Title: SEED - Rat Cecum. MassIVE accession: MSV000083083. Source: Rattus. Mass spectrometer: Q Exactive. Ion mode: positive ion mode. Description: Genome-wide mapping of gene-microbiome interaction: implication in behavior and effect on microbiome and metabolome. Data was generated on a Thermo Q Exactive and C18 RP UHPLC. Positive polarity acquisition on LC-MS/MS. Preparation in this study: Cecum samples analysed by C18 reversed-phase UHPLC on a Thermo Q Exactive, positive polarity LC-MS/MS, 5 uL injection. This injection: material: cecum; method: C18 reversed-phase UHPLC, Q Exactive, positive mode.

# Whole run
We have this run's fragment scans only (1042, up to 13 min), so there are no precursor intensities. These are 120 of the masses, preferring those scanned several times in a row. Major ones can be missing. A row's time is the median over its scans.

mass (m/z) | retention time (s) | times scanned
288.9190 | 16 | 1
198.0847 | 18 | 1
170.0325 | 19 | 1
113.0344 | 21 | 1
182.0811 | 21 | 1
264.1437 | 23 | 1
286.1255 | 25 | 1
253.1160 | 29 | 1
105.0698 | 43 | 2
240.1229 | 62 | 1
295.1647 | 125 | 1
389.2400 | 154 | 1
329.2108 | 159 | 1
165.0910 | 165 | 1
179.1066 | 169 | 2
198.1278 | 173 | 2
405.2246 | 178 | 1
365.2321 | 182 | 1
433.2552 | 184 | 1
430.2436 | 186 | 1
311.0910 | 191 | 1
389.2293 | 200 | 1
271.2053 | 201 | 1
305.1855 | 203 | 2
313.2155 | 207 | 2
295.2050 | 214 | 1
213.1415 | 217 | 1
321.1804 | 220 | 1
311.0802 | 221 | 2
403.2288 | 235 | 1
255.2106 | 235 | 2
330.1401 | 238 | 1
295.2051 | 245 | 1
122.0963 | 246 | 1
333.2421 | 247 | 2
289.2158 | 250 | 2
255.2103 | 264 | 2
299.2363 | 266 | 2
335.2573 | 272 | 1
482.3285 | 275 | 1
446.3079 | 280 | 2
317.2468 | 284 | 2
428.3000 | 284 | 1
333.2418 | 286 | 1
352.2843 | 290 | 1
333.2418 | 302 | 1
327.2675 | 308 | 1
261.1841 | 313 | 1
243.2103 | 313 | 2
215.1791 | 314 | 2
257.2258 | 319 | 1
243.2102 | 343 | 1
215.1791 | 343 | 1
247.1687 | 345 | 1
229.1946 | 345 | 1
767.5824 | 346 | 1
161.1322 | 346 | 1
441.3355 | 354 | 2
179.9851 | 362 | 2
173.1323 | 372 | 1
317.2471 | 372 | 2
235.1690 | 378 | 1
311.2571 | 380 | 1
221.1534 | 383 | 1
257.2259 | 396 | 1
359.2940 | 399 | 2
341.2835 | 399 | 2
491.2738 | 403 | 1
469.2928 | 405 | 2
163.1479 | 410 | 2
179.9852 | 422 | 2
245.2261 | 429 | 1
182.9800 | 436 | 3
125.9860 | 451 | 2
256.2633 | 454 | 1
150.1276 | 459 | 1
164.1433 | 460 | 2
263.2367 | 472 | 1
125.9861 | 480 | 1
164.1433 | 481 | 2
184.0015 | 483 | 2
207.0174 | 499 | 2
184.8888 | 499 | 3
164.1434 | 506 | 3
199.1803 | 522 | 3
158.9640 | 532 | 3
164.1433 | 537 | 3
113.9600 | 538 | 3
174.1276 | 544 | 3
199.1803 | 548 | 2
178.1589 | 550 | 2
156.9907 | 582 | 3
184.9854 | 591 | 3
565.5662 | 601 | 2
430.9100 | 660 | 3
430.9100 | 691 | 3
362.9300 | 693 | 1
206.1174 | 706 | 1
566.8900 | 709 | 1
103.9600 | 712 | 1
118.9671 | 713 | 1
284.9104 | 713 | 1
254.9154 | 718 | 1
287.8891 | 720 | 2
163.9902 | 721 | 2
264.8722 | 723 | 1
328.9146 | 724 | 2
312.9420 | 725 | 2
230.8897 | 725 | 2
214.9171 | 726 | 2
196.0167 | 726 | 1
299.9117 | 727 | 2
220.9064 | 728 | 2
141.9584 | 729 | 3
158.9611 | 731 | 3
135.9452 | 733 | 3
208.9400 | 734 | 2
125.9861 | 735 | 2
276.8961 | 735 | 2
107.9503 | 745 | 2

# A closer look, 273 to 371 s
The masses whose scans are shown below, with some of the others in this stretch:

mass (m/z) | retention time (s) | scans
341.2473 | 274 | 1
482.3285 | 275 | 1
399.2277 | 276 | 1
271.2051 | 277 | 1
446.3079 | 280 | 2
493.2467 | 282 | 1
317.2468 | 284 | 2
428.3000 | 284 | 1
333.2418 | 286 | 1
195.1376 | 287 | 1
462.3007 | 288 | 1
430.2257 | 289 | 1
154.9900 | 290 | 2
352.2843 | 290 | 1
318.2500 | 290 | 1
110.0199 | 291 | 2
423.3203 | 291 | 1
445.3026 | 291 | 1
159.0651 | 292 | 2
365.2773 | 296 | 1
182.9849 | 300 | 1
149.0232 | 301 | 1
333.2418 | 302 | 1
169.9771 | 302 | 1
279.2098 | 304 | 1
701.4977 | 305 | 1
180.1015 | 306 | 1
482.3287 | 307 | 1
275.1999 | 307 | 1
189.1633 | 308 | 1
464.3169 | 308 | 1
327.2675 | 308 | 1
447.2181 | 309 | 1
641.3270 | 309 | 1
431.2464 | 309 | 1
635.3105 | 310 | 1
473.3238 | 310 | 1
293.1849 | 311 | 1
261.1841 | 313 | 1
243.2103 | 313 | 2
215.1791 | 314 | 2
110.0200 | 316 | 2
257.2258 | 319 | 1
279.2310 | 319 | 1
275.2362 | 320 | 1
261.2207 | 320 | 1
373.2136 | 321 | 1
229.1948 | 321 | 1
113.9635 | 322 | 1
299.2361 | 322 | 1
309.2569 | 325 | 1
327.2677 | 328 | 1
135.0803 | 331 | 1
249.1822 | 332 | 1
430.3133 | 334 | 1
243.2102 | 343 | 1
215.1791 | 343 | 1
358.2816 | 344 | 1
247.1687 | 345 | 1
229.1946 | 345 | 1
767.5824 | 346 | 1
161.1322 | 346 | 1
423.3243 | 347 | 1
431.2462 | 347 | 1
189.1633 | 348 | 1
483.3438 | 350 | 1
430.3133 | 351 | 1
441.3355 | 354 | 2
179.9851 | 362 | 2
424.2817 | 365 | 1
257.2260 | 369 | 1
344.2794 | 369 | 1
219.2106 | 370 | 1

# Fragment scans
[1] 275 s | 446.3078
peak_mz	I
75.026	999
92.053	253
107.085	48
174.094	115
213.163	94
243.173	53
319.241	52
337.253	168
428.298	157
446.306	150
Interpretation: Ion formula probably C27H44NO2S+.
Annotated peaks: 75.026: C3H7S+; 92.053: C3H10NS+; 107.085: C8H11+; 174.094: C8H16NOS+; 213.163: C16H21+; 319.241: C24H31+; 337.253: C24H33O+; 428.298: C27H42NOS+ (loss of H2O); 446.306: precursor
Ranked candidates: CSCCNC(=O)CCC(C)C1CCC2C3C(O)C(O)C4CC(O)CCC4(C)C3CCC12C as [M+H-2H2O]+ (0.17); CSCCNC(=O)CCC(C)C1CCC2C3C(O)CC4CC(=O)CCC4(C)C3CCC12C as [M+H-H2O]+ (in silico) (0.06); something else (0.77)

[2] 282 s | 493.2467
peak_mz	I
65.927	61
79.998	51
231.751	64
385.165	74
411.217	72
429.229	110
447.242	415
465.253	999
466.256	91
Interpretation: Precursor loses CO to 465.253, CH2O2 to 447.242. Ranked ion formulas (unconfirmed): C24H37N4O5S+ 0.10. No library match.

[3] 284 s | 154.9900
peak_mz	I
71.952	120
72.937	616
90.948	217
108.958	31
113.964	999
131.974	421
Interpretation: Likely inorganic or metal-containing ion.

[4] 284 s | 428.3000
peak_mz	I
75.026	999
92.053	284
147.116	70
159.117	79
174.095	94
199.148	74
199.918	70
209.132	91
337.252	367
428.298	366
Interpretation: Ion formula probably C27H42NOS+.
Annotated peaks: 75.026: C3H7S+; 92.053: C3H10NS+; 147.116: C11H15+; 159.117: C12H15+; 174.095: C8H16NOS+; 199.148: C15H19+; 209.132: C16H17+; 337.252: C24H33O+ (loss of C3H9NS); 428.298: precursor
Ranked candidates for C27H45NO3S [M+H-2H2O]+: CSCCNC(=O)CCC(C)C1CCC2C3C=CC4CC(O)CCC4(C)C3CC(O)C12C (in silico) (0.19); something else (0.81)

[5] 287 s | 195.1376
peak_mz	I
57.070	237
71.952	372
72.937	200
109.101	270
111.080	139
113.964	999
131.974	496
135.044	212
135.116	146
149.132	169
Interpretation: Ion C12H19O2+, likely [M+H]+ of C12H18O2; structure open. Some main peaks are unassigned, so the spectrum may be mixed.

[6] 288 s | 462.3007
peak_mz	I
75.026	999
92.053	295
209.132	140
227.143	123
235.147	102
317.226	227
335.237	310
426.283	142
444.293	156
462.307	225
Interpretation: [M+H-H2O]+ of C27H45NO4S; best candidate, uncertain: CSCCNC(=O)CCC(C)C1CCC2C3C(=O)CC4CC(O)CCC4(C)C3CC(O)C12C.
Annotated peaks: 75.026: C3H7S+; 92.053: C3H10NS+; 209.132: C16H17+; 227.143: C16H19O+; 235.147: C18H19+; 317.226: C24H29+; 335.237: C24H31O+; 426.283: C27H40NOS+ (loss of 2 H2O); 444.293: C27H42NO2S+ (loss of H2O); 462.307: precursor
Ranked candidates for C27H45NO4S [M+H-H2O]+: CSCCNC(=O)CCC(C)C1CCC2C3C(=O)CC4CC(O)CCC4(C)C3CC(O)C12C (0.58); something else (0.42)

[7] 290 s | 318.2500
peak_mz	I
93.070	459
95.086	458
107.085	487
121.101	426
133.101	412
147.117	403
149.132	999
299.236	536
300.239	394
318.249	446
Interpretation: Ion formula probably C21H33O2+. What was isolated is the M+1 isotope of that ion.

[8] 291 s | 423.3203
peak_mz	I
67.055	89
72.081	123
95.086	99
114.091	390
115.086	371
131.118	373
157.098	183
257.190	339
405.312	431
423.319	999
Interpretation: Ion C24H43N2O4+, likely [M+H]+ of C24H42N2O4; structure open.
Annotated peaks: 67.055: C5H7+; 72.081: C4H10N+; 95.086: C7H11+; 114.091: C6H12NO+; 115.086: C5H11N2O+; 131.118: C6H15N2O+; 405.312: C24H41N2O3+ (loss of H2O); 423.319: precursor

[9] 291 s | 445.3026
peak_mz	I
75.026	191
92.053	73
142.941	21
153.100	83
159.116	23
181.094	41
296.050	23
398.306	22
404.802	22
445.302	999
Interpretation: Comes out with scan 8, and together they fit one molecule, C24H42N2O4, as [M+H]+ there and [M+Na]+ here. The ion is then C24H42N2NaO4+.

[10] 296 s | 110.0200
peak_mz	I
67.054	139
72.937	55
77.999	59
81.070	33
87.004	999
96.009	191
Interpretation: Likely inorganic or metal-containing ion. This scan alone may not settle the call.

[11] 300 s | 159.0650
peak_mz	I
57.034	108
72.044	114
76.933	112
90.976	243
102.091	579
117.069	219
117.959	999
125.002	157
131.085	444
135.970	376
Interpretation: Likely inorganic or metal-containing ion. This scan alone may not settle the call.

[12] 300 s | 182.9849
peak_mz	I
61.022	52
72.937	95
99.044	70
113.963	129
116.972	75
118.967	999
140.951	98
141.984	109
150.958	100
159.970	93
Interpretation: Likely inorganic or metal-containing ion.

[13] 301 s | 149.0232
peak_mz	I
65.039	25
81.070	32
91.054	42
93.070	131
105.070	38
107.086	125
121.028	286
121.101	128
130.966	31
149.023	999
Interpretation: Composition C8H5O3+; not identified further.

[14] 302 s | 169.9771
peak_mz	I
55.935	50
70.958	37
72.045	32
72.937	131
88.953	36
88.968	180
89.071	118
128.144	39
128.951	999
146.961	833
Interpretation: Likely inorganic or metal-containing ion.

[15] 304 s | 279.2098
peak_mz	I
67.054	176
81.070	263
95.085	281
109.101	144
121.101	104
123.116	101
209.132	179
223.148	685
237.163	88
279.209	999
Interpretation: Ion formula probably C21H27+. Another ion of the same compound would help confirm this.
Annotated peaks: 67.054: C5H7+; 81.070: C6H9+ (loss of C15H18); 95.085: C7H11+ (loss of C14H16); 109.101: C8H13+ (loss of C13H14); 121.101: C9H13+ (loss of C12H14); 123.116: C9H15+ (loss of C12H12); 209.132: C16H17+ (loss of C5H10); 223.148: C17H19+ (loss of C4H8); 237.163: C18H21+ (loss of C3H6); 279.209: precursor

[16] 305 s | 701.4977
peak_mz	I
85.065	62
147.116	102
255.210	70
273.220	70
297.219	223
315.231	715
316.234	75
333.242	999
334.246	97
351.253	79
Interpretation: Ion formula probably C42H69O8+. Class: Steroids and steroid derivatives.
Annotated peaks: 85.065: C5H9O+; 147.116: C11H15+; 255.210: C19H27+; 273.220: C19H29O+; 315.231: C21H31O2+; 333.242: C21H33O3+; 351.253: C21H35O4+

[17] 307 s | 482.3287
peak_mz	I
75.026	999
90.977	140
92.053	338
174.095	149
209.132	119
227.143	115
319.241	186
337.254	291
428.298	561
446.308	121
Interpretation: [M+H]+ of C27H47NO4S; best candidate, uncertain: CSCCNC(=O)CCC(C)C1CCC2C3C(O)CC4CC(O)CCC4(C)C3CC(O)C12C. Class: Steroids and steroid derivatives.
Annotated peaks: 75.026: C3H7S+; 92.053: C3H10NS+; 174.095: C8H16NOS+; 209.132: C16H17+; 227.143: C16H19O+; 319.241: C24H31+; 337.254: C24H33O+; 428.298: C27H42NOS+ (loss of 3 H2O); 446.308: C27H44NO2S+ (loss of 2 H2O)
Ranked candidates for C27H47NO4S [M+H]+: CSCCNC(=O)CCC(C)C1CCC2C3C(O)CC4CC(O)CCC4(C)C3CC(O)C12C (0.53); CSCCNC(=O)CCC(C)C1CCC2C3C(O)C(O)C4CC(O)CCC4(C)C3CCC12C (0.23); something else (0.24)

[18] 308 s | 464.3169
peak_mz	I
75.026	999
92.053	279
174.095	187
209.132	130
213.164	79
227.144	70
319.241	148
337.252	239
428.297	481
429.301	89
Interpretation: Comes out with scan 17, and the two masses fit one molecule, C27H47NO4S, as [M+H]+ there and [M+H-H2O]+ here. That would make the ion C27H46NO3S+.
Annotated peaks: 75.026: C3H7S+; 92.053: C3H10NS+; 174.095: C8H16NOS+; 209.132: C16H17+; 213.164: C16H21+; 227.144: C16H19O+; 319.241: C24H31+; 337.252: C24H33O+; 428.297: C27H42NOS+ (loss of 2 H2O)
Ranked candidates for C27H47NO4S [M+H-H2O]+: CSCCNC(=O)CCC(C)C1CCC2C3C(O)CC4CC(O)CCC4(C)C3CC(O)C12C (0.36); CSCCNC(=O)CCC(C)C1CCC2C3C(O)C(O)C4CC(O)CCC4(C)C3CCC12C (0.06); something else (0.58)

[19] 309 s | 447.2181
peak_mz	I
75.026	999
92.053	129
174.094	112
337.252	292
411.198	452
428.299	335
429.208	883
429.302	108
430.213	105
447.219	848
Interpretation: Precursor loses H2O to 429.208. Ranked ion formulas (unconfirmed): C25H35O5S+ 0.36. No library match.

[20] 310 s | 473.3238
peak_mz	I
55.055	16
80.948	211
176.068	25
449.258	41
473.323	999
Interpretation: Ion formula probably C29H45O5+. This scan alone may not settle the call.

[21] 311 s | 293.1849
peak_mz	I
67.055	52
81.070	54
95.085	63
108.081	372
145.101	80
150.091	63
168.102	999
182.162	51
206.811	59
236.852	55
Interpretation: Composition C16H25N2O3+; not identified further. This scan alone may not settle the call.
Annotated peaks: 67.055: C5H7+; 81.070: C6H9+; 95.085: C7H11+ (loss of C9H14N2O3); 108.081: C7H10N+ (loss of C9H15NO3); 145.101: C11H13+ (loss of C5H12N2O3); 150.091: C9H12NO+ (loss of C7H13NO2); 168.102: C9H14NO2+ (loss of C7H11NO)

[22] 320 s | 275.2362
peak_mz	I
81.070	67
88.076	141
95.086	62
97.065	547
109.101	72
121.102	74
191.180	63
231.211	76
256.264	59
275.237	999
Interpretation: Composition C19H31O+; not identified further. Class: Steroids and steroid derivatives.
Annotated peaks: 81.070: C6H9+ (loss of C13H22O); 95.086: C7H11+ (loss of C12H20O); 97.065: C6H9O+ (loss of C13H22); 109.101: C8H13+ (loss of C11H18O); 121.102: C9H13+ (loss of C10H18O); 191.180: C14H23+ (loss of C5H8O); 231.211: C17H27+ (loss of C2H4O); 275.237: precursor

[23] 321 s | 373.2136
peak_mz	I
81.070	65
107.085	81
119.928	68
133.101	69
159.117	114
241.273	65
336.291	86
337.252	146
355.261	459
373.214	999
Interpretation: By mass alone: 159.117 C12H15+, 133.101 C10H13+, 107.085 C8H11+, 81.070 C6H9+. Formula: undetermined. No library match.

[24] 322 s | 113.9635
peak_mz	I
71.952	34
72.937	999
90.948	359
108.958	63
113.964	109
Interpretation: Likely iron adduct ion: FeC2H4NO+.

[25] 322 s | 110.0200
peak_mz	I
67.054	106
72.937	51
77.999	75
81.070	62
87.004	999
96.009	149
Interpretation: Likely inorganic or metal-containing ion. This scan alone may not settle the call.

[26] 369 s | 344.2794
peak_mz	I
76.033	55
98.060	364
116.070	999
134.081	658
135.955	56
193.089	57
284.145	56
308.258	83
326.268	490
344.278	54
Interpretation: Composition C19H38NO4+; not identified further.
Annotated peaks: 98.060: C5H8NO+; 116.070: C5H10NO2+; 134.081: C5H12NO3+; 308.258: C19H34NO2+ (loss of 2 H2O); 326.268: C19H36NO3+ (loss of H2O); 344.278: precursor

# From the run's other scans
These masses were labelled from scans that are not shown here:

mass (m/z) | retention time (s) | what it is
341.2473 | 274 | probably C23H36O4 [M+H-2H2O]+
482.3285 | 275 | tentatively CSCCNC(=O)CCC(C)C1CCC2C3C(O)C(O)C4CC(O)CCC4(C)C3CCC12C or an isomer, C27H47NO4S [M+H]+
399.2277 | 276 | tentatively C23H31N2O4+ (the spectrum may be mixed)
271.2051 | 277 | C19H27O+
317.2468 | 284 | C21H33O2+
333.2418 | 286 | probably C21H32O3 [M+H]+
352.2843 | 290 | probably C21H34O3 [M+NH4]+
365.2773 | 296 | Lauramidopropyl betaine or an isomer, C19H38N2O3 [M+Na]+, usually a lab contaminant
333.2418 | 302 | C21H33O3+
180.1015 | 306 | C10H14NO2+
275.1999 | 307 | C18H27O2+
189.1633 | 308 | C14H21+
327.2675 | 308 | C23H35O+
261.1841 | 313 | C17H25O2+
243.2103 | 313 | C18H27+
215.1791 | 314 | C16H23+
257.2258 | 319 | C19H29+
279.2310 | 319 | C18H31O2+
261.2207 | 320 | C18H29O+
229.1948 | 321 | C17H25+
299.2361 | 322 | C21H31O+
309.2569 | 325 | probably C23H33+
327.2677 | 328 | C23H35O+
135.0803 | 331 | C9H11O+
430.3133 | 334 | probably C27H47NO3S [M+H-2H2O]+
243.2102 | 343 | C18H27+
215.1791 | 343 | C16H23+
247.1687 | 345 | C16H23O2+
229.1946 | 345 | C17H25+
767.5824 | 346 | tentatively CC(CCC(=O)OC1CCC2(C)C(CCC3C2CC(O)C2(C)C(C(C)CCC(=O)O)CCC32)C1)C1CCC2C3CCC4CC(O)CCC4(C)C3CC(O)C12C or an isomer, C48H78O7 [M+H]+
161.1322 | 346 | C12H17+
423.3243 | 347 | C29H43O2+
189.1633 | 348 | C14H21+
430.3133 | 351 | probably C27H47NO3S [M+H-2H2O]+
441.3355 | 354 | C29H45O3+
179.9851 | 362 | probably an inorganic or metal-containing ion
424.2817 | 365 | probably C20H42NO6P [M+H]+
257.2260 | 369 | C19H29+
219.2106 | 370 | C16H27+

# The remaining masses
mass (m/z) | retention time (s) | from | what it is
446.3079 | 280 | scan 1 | tentatively C27H44NO2S+
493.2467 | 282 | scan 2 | no label
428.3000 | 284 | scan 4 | tentatively C27H42NOS+
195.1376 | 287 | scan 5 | probably C12H18O2 [M+H]+ (the spectrum may be mixed)
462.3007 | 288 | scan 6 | tentatively CSCCNC(=O)CCC(C)C1CCC2C3C(=O)CC4CC(O)CCC4(C)C3CC(O)C12C, C27H45NO4S [M+H-H2O]+
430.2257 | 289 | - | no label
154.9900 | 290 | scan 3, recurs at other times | probably an inorganic or metal-containing ion (perhaps background, or a peak's tail)
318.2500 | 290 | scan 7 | perhaps an isotope peak of C21H33O2+
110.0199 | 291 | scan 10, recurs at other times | probably an inorganic or metal-containing ion (perhaps background, or a peak's tail)
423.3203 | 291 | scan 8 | probably C24H42N2O4 [M+H]+
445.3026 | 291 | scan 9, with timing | probably [M+Na]+ of the molecule that gives 423.3203 (C24H42N2O4)
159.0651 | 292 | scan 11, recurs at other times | probably an inorganic or metal-containing ion (perhaps background, or a peak's tail)
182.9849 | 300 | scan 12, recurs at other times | probably an inorganic or metal-containing ion (perhaps background, or a peak's tail)
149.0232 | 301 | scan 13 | probably C8H5O3+
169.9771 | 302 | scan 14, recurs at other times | probably an inorganic or metal-containing ion (perhaps background, or a peak's tail)
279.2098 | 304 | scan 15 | tentatively C21H27+
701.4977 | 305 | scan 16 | tentatively C42H69O8+
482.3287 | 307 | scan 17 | tentatively CSCCNC(=O)CCC(C)C1CCC2C3C(O)CC4CC(O)CCC4(C)C3CC(O)C12C, C27H47NO4S [M+H]+
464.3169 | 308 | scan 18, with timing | probably [M+H-H2O]+ of the molecule that gives 482.3287 (C27H47NO4S)
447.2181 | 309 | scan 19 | no label
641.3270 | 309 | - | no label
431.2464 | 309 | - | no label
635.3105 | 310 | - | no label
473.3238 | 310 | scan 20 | tentatively C29H45O5+
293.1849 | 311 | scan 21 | probably C16H25N2O3+
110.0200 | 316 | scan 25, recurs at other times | probably an inorganic or metal-containing ion (perhaps background, or a peak's tail)
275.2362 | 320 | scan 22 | C19H31O+
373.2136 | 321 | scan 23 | no label
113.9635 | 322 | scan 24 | probably an iron adduct ion
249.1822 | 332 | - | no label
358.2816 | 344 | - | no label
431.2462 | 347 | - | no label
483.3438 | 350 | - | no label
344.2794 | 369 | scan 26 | C19H38NO4+

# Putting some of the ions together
- At 291 s, 2 masses probably come from one molecule, C24H42N2O4: 423.3203 [M+H]+ and 445.3026 [M+Na]+.
- At 307 s, 2 masses probably come from one molecule, tentatively CSCCNC(=O)CCC(C)C1CCC2C3C(O)CC4CC(O)CCC4(C)C3CC(O)C12C (C27H47NO4S): 482.3287 [M+H]+ and 464.3169 [M+H-H2O]+.